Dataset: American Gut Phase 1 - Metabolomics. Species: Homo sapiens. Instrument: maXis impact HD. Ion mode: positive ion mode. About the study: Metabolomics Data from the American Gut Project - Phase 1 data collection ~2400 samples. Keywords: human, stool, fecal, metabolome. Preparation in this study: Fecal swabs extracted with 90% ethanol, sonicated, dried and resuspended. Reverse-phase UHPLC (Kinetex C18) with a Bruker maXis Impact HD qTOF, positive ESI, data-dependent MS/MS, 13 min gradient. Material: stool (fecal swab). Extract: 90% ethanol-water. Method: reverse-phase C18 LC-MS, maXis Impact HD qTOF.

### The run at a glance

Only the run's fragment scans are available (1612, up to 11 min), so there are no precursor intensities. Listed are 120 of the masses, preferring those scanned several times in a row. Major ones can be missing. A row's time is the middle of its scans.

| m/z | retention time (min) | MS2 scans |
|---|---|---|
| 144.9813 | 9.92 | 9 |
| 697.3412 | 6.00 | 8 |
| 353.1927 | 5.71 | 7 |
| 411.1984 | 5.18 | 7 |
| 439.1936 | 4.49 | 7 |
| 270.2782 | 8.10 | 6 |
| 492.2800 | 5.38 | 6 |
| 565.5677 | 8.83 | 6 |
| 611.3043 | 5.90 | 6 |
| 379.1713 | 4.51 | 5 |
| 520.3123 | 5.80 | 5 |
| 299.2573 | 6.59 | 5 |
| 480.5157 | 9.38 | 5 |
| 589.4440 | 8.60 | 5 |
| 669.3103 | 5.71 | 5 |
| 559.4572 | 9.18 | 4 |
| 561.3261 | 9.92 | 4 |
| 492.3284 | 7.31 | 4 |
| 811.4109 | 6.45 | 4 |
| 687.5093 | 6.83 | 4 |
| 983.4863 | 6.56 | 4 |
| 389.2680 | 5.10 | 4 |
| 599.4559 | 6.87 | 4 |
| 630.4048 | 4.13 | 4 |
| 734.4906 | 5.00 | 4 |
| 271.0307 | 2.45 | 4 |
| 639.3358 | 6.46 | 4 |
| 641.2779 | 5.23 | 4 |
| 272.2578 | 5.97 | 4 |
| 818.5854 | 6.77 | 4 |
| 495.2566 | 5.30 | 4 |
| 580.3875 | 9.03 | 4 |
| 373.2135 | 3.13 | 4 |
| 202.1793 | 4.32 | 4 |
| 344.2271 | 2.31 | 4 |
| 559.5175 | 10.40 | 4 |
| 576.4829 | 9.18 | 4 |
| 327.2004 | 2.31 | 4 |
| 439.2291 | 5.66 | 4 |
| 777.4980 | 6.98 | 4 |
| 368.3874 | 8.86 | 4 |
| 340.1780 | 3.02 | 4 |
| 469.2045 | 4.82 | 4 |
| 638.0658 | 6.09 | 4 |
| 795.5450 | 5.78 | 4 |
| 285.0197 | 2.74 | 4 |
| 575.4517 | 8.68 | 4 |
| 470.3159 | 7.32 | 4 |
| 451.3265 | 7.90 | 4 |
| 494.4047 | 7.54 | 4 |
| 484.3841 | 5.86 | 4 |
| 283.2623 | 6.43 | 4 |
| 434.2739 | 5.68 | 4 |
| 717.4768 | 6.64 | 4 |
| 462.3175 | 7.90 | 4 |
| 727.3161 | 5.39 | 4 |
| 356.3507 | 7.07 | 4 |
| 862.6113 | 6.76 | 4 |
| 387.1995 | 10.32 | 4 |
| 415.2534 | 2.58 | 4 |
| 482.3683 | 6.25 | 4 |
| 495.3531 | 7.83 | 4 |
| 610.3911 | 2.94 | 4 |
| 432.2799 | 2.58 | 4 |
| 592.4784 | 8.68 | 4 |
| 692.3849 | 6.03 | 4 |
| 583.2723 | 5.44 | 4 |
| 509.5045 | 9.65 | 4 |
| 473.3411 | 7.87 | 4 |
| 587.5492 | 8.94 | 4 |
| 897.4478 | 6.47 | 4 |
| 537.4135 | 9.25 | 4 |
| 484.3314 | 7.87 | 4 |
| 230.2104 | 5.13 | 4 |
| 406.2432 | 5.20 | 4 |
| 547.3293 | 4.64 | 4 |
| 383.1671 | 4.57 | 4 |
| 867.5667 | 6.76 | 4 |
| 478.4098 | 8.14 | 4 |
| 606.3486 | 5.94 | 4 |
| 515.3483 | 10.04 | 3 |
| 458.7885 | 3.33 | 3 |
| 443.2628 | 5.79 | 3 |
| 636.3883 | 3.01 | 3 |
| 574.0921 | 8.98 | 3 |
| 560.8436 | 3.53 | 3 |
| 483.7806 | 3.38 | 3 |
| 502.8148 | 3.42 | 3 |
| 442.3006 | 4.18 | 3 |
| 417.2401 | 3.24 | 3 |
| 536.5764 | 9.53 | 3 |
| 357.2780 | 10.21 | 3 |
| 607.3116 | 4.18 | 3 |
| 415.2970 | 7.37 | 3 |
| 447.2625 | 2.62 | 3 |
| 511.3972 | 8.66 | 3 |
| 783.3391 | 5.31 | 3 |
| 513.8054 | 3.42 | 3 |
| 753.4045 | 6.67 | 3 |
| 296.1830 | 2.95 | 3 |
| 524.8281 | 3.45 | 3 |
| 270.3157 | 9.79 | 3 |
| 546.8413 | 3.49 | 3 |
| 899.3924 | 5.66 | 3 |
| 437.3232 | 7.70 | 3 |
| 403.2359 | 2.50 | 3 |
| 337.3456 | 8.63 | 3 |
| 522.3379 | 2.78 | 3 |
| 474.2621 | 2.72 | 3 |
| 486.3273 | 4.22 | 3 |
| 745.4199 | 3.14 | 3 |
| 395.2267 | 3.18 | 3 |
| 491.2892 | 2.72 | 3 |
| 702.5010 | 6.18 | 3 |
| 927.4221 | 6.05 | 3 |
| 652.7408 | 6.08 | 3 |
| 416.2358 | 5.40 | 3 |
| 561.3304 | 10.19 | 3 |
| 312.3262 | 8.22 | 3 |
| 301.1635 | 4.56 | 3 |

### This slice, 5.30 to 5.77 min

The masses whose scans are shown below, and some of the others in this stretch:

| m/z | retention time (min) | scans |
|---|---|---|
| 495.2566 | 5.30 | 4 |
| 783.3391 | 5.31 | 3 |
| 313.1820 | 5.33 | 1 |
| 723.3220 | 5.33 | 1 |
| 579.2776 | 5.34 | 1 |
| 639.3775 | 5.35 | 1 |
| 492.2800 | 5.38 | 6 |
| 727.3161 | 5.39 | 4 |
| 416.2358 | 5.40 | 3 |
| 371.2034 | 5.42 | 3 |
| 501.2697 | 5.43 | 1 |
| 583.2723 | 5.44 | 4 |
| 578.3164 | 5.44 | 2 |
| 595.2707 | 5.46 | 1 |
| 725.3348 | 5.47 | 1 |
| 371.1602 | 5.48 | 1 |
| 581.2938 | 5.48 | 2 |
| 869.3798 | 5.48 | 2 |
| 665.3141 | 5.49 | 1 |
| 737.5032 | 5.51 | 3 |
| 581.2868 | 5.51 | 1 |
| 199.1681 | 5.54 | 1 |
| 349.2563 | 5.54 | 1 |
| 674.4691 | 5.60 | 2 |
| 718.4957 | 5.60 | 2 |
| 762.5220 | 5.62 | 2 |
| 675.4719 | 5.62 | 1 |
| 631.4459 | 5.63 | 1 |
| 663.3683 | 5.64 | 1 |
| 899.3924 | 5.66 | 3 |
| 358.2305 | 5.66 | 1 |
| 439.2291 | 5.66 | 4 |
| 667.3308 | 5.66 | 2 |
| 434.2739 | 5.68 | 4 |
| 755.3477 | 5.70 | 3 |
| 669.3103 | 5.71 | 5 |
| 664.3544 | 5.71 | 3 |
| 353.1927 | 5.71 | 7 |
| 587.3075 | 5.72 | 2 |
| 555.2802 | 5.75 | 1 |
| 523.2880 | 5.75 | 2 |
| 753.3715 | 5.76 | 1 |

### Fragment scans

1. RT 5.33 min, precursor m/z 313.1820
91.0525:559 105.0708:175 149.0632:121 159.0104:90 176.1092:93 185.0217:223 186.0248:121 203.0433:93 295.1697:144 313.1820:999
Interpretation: Precursor loses H2O to 295.1697. Formula: undetermined. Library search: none.

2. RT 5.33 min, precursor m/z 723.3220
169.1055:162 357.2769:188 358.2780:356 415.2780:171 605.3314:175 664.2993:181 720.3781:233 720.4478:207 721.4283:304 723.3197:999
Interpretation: Tentative composition C34H52NaO15+. This scan alone may not settle the call.

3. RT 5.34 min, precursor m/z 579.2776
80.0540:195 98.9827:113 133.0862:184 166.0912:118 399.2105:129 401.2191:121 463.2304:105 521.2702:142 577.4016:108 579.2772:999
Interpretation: Tentative composition C28H44NaO11+. This scan alone may not settle the call.

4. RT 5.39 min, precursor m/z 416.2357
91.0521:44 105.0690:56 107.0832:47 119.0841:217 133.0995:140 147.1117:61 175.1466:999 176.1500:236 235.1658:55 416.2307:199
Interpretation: Tentative composition C23H34N3O2S+. This scan alone may not settle the call.

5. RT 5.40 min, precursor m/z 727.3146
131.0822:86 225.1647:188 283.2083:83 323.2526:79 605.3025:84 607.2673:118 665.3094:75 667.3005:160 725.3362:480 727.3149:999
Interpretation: Tentative composition C33H52NaO16+. This scan alone may not settle the call.

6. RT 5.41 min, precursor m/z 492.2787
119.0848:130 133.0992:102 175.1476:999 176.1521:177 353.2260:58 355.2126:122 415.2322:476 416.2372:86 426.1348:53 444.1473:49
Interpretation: Ion C23H42NO10+, likely [M+NH4]+ of C23H38O10; structure open. Confidence 0.85. Class: Carboxylic acids and derivatives.
Annotated peaks:
  415.2322: C21H35O8+
  355.2126: C19H31O6+
  175.1476: C13H19+
  119.0848: C9H11+
Structure candidates for C23H38O10 [M+NH4]+, most likely first:
  (4,6,7,9-tetraacetyloxy-5-propyldecan-2-yl) acetate, CCCC(C(CC(C)OC(C)=O)OC(C)=O)C(OC(C)=O)C(CC(C)OC(C)=O)OC(C)=O (9%)
  CCCC(CC(CC(CC(CC(C)OC(C)=O)OC(C)=O)OC(C)=O)OC(C)=O)OC(C)=O (in silico) (5%)
  other (86%)

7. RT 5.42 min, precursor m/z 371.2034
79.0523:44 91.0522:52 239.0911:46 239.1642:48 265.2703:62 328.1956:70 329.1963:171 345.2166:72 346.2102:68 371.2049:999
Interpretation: Precursor loses HNCO to 328.1956. Formula: undetermined. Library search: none.

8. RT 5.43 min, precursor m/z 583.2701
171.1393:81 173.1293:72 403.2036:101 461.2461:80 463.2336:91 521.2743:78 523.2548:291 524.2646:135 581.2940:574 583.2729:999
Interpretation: Tentative composition C27H44NaO12+. This scan alone may not settle the call.

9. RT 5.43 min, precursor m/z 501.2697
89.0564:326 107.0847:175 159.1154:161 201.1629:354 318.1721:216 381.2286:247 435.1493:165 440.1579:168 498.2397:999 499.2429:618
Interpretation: Tentative composition C25H41O10+. This scan alone may not settle the call. Much of the strong signal is not assigned to this ion.

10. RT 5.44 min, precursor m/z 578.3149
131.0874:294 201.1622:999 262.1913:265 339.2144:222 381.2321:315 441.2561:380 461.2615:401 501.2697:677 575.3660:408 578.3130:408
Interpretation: Tentative composition C27H48NO12+. This scan alone may not settle the call.

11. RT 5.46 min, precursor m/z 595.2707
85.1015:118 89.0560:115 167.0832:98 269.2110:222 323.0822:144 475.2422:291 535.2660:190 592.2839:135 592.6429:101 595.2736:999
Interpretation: Tentative composition C28H44NaO12+. This scan alone may not settle the call.

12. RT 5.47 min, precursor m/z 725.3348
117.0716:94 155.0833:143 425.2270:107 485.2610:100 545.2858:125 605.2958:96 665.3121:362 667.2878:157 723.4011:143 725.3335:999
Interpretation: Tentative composition C34H54NaO15+.

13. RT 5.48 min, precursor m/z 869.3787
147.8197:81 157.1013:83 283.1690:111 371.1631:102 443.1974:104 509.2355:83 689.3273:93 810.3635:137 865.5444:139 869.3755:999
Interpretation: Tentative composition C40H62NaO19+. This scan alone may not settle the call.

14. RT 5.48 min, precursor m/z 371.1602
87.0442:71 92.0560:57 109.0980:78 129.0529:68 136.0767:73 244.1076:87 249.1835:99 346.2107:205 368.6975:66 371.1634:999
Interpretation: Low-mass fragments fit 87.0442 C4H7O2+. Formula: undetermined. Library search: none.

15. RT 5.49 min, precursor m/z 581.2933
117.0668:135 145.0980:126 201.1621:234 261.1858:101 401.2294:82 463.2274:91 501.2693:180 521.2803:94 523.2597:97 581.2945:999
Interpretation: Tentative composition C28H46NaO11+. This scan alone may not settle the call. Confidence 0.82.
Annotated peaks:
  581.2945: precursor
  501.2693: C25H41O10+
  463.2274: C23H36NaO8+
  401.2294: C22H34NaO5+
  261.1858: C17H25O2+

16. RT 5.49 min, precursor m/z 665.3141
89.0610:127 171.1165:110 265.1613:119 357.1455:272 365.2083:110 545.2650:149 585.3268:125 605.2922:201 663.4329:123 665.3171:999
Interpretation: Tentative composition C32H50NaO13+. This scan alone may not settle the call.

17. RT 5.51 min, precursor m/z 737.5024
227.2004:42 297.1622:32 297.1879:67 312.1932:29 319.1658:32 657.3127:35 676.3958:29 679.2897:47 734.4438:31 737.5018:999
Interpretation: Tentative composition C36H74NaO13+. This ion alone may not settle the call.

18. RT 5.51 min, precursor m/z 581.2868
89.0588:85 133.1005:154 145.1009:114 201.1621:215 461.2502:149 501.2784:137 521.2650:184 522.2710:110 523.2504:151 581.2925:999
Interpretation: Precursor loses C2H4O2 to 521.2650. Low-mass fragments fit 145.1009 C11H13+, 133.1005 C10H13+, 89.0588 C4H9O2+. Possible markers: 89.0588 (polyethylene glycol unit). Formula: undetermined. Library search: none.

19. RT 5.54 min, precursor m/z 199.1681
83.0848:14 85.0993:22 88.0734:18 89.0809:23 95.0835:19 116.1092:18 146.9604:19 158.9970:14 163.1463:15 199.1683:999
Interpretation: Composition C12H23O2+; not identified further. This scan alone may not settle the call.

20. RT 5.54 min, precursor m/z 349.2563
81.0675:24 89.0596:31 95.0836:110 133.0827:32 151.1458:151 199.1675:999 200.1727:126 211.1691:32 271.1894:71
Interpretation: Tentative composition C18H37O6+. May be an in-source fragment.

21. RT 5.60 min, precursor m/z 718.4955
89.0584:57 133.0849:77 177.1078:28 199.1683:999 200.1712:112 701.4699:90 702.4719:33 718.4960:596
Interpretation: [M+NH4]+ of C34H68O14; best candidate, uncertain: CCCCCCCCCC(=O)OCCOCCOCCOCCOCCOCCOCCOCCOCCOCCOCCOCCO. Confidence 0.63. Class: Fatty Acyls.
Annotated peaks:
  718.4960: precursor
  701.4699: C34H69O14+
  199.1683: C12H23O2+
Structure candidates for C34H68O14 [M+NH4]+, most likely first:
  CCCCCCCCCC(=O)OCCOCCOCCOCCOCCOCCOCCOCCOCCOCCOCCOCCO (63%)
  other (37%)

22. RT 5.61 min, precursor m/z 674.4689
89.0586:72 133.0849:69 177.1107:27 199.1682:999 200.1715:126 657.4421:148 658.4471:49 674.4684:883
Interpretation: [M+NH4]+ of C32H64O13, probably CCCCCCCCCC(=O)OCCOCCOCCOCCOCCOCCOCCOCCOCCOCCOCCO. Confidence 0.76. Class: Fatty Acyls.
Annotated peaks:
  674.4684: precursor
  657.4421: C32H65O13+
  199.1682: C12H23O2+ from *CCOC(=O)CCCCCCCCC
  89.0586: C4H9O2+ from *CCOCCO
Structure candidates for C32H64O13 [M+NH4]+, most likely first:
  CCCCCCCCCC(=O)OCCOCCOCCOCCOCCOCCOCCOCCOCCOCCOCCO (76%)
  other (24%)

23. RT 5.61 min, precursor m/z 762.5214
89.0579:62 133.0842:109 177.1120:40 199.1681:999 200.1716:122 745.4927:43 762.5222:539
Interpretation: [M+NH4]+ of C36H72O15, probably CCCCCCCCCC(=O)OCCOCCOCCOCCOCCOCCOCCOCCOCCOCCOCCOCCOCCO. Confidence 0.73. Class: Fatty Acyls.
Annotated peaks:
  762.5222: precursor
  745.4927: C36H73O15+
  199.1681: C12H23O2+ from *CCOC(=O)CCCCCCCCC
Structure candidates for C36H72O15 [M+NH4]+, most likely first:
  CCCCCCCCCC(=O)OCCOCCOCCOCCOCCOCCOCCOCCOCCOCCOCCOCCOCCO (73%)
  other (27%)

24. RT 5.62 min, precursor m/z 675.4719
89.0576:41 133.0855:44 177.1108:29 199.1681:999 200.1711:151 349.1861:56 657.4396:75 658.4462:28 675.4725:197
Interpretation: [M+NH4]+ of C32H64O13; best candidate, uncertain: CCCCCCCCCC(=O)OCCOCCOCCOCCOCCOCCOCCOCCOCCOCCOCCO. Confidence 0.69. Class: Fatty Acyls. What was isolated is the M+1 isotope of that ion.

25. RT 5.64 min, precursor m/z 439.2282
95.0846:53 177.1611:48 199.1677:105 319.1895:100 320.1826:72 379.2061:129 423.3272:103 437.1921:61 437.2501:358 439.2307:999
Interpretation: Tentative composition C21H36NaO8+. This scan alone may not settle the call.

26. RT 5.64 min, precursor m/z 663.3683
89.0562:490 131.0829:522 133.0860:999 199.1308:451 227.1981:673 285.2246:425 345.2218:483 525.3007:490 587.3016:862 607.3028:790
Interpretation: Precursor loses C4H8 to 607.3028. Formula: undetermined. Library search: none.

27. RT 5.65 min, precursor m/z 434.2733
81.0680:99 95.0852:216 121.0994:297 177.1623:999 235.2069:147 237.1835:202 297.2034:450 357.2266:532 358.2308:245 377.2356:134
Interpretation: Composition C21H40NO8+; not identified further. This scan alone may not settle the call. Confidence 0.90.
Annotated peaks:
  357.2266: C19H33O6+
  237.1835: C15H25O2+
  177.1623: C13H21+
  95.0852: C7H11+

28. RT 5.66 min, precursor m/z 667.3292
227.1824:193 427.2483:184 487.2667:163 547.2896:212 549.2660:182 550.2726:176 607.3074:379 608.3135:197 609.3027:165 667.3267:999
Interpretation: Tentative composition C32H52NaO13+. Confidence 0.84.
Annotated peaks:
  667.3267: precursor
  608.3135: C30H49NaO11+•
  607.3074: C30H48NaO11+
  550.2726: C27H43NaO10+•
  487.2667: C26H40NaO7+

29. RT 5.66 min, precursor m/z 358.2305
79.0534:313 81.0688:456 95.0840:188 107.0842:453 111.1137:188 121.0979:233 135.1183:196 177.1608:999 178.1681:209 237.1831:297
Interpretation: Tentative composition C21H32N3S+. This scan alone may not settle the call. Much of the strong signal is not assigned to this ion.

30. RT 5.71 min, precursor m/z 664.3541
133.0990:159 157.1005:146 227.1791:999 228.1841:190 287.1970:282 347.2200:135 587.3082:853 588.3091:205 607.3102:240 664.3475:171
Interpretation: Tentative composition C31H54NO14+. This ion alone may not settle the call. Confidence 0.75.
Annotated peaks:
  664.3475: precursor
  587.3082: C29H47O12+
  347.2200: C21H31O4+
  227.1791: C17H23+
  157.1005: C12H13+

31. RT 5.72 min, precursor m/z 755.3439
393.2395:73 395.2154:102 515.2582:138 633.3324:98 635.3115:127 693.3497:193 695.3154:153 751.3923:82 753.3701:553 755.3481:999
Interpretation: Tentative composition C35H56NaO16+. This ion alone may not settle the call.

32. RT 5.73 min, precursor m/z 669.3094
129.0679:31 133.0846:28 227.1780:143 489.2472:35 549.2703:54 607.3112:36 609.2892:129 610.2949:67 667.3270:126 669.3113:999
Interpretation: Tentative composition C31H50NaO14+. Confidence 0.71.
Annotated peaks:
  669.3113: precursor
  607.3112: C30H48NaO11+
  549.2703: C29H41O10+
  489.2472: C25H38NaO8+
  227.1780: C17H23+

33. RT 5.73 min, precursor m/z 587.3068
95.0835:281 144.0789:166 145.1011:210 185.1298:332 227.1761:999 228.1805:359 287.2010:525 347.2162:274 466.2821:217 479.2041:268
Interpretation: Tentative composition C29H47O12+. This scan alone may not settle the call. Much of the strong signal is not assigned to this ion.

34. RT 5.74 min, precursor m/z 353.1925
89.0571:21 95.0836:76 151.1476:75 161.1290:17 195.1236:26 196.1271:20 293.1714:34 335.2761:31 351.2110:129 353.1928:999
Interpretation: Tentative composition C17H30NaO6+. This scan alone may not settle the call.

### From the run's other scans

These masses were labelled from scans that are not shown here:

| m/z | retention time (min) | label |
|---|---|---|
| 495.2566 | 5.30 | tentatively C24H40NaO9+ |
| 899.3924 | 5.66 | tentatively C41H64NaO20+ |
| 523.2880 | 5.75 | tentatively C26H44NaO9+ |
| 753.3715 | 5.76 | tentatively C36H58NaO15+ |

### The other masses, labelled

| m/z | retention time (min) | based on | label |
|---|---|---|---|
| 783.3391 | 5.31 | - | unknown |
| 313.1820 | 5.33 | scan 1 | unknown |
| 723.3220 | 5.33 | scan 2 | tentatively C34H52NaO15+ |
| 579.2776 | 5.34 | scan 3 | tentatively C28H44NaO11+ |
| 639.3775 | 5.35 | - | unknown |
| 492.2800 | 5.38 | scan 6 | probably C23H38O10 [M+NH4]+ |
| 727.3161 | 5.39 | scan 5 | tentatively C33H52NaO16+ |
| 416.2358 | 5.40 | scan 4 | tentatively C23H34N3O2S+ |
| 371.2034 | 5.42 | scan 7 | unknown |
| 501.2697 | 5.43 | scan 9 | tentatively C25H41O10+ (the spectrum may be mixed) |
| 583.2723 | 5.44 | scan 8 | tentatively C27H44NaO12+ |
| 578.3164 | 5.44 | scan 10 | tentatively C27H48NO12+ |
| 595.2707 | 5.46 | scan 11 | tentatively C28H44NaO12+ |
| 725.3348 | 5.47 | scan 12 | tentatively C34H54NaO15+ |
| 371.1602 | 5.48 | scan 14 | unknown |
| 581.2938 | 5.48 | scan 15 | tentatively C28H46NaO11+ |
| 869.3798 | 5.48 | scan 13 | tentatively C40H62NaO19+ |
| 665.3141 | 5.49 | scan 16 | tentatively C32H50NaO13+ |
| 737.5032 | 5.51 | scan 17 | tentatively C36H74NaO13+ |
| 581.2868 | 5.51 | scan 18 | unknown |
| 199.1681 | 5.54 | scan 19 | probably C12H23O2+ |
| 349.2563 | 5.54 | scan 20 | tentatively C18H37O6+ |
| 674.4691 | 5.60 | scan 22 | likely CCCCCCCCCC(=O)OCCOCCOCCOCCOCCOCCOCCOCCOCCOCCOCCO, C32H64O13 [M+NH4]+, usually a lab contaminant |
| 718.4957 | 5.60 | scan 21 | tentatively CCCCCCCCCC(=O)OCCOCCOCCOCCOCCOCCOCCOCCOCCOCCOCCOCCO, C34H68O14 [M+NH4]+, usually a lab contaminant |
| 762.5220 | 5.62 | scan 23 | likely CCCCCCCCCC(=O)OCCOCCOCCOCCOCCOCCOCCOCCOCCOCCOCCOCCOCCO, C36H72O15 [M+NH4]+, usually a lab contaminant |
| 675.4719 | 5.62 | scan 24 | perhaps an isotope peak of C32H68NO13+ |
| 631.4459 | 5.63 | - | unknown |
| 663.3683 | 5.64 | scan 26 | unknown |
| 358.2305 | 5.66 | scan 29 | tentatively C21H32N3S+ (the spectrum may be mixed) |
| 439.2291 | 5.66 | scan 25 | tentatively C21H36NaO8+ |
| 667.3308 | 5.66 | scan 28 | tentatively C32H52NaO13+ |
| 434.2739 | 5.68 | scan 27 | probably C21H40NO8+ |
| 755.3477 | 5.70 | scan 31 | tentatively C35H56NaO16+ |
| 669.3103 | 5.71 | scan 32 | tentatively C31H50NaO14+ |
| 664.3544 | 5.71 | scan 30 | tentatively C31H54NO14+ |
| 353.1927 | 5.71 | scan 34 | tentatively C17H30NaO6+ |
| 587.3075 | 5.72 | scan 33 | tentatively C29H47O12+ (the spectrum may be mixed) |
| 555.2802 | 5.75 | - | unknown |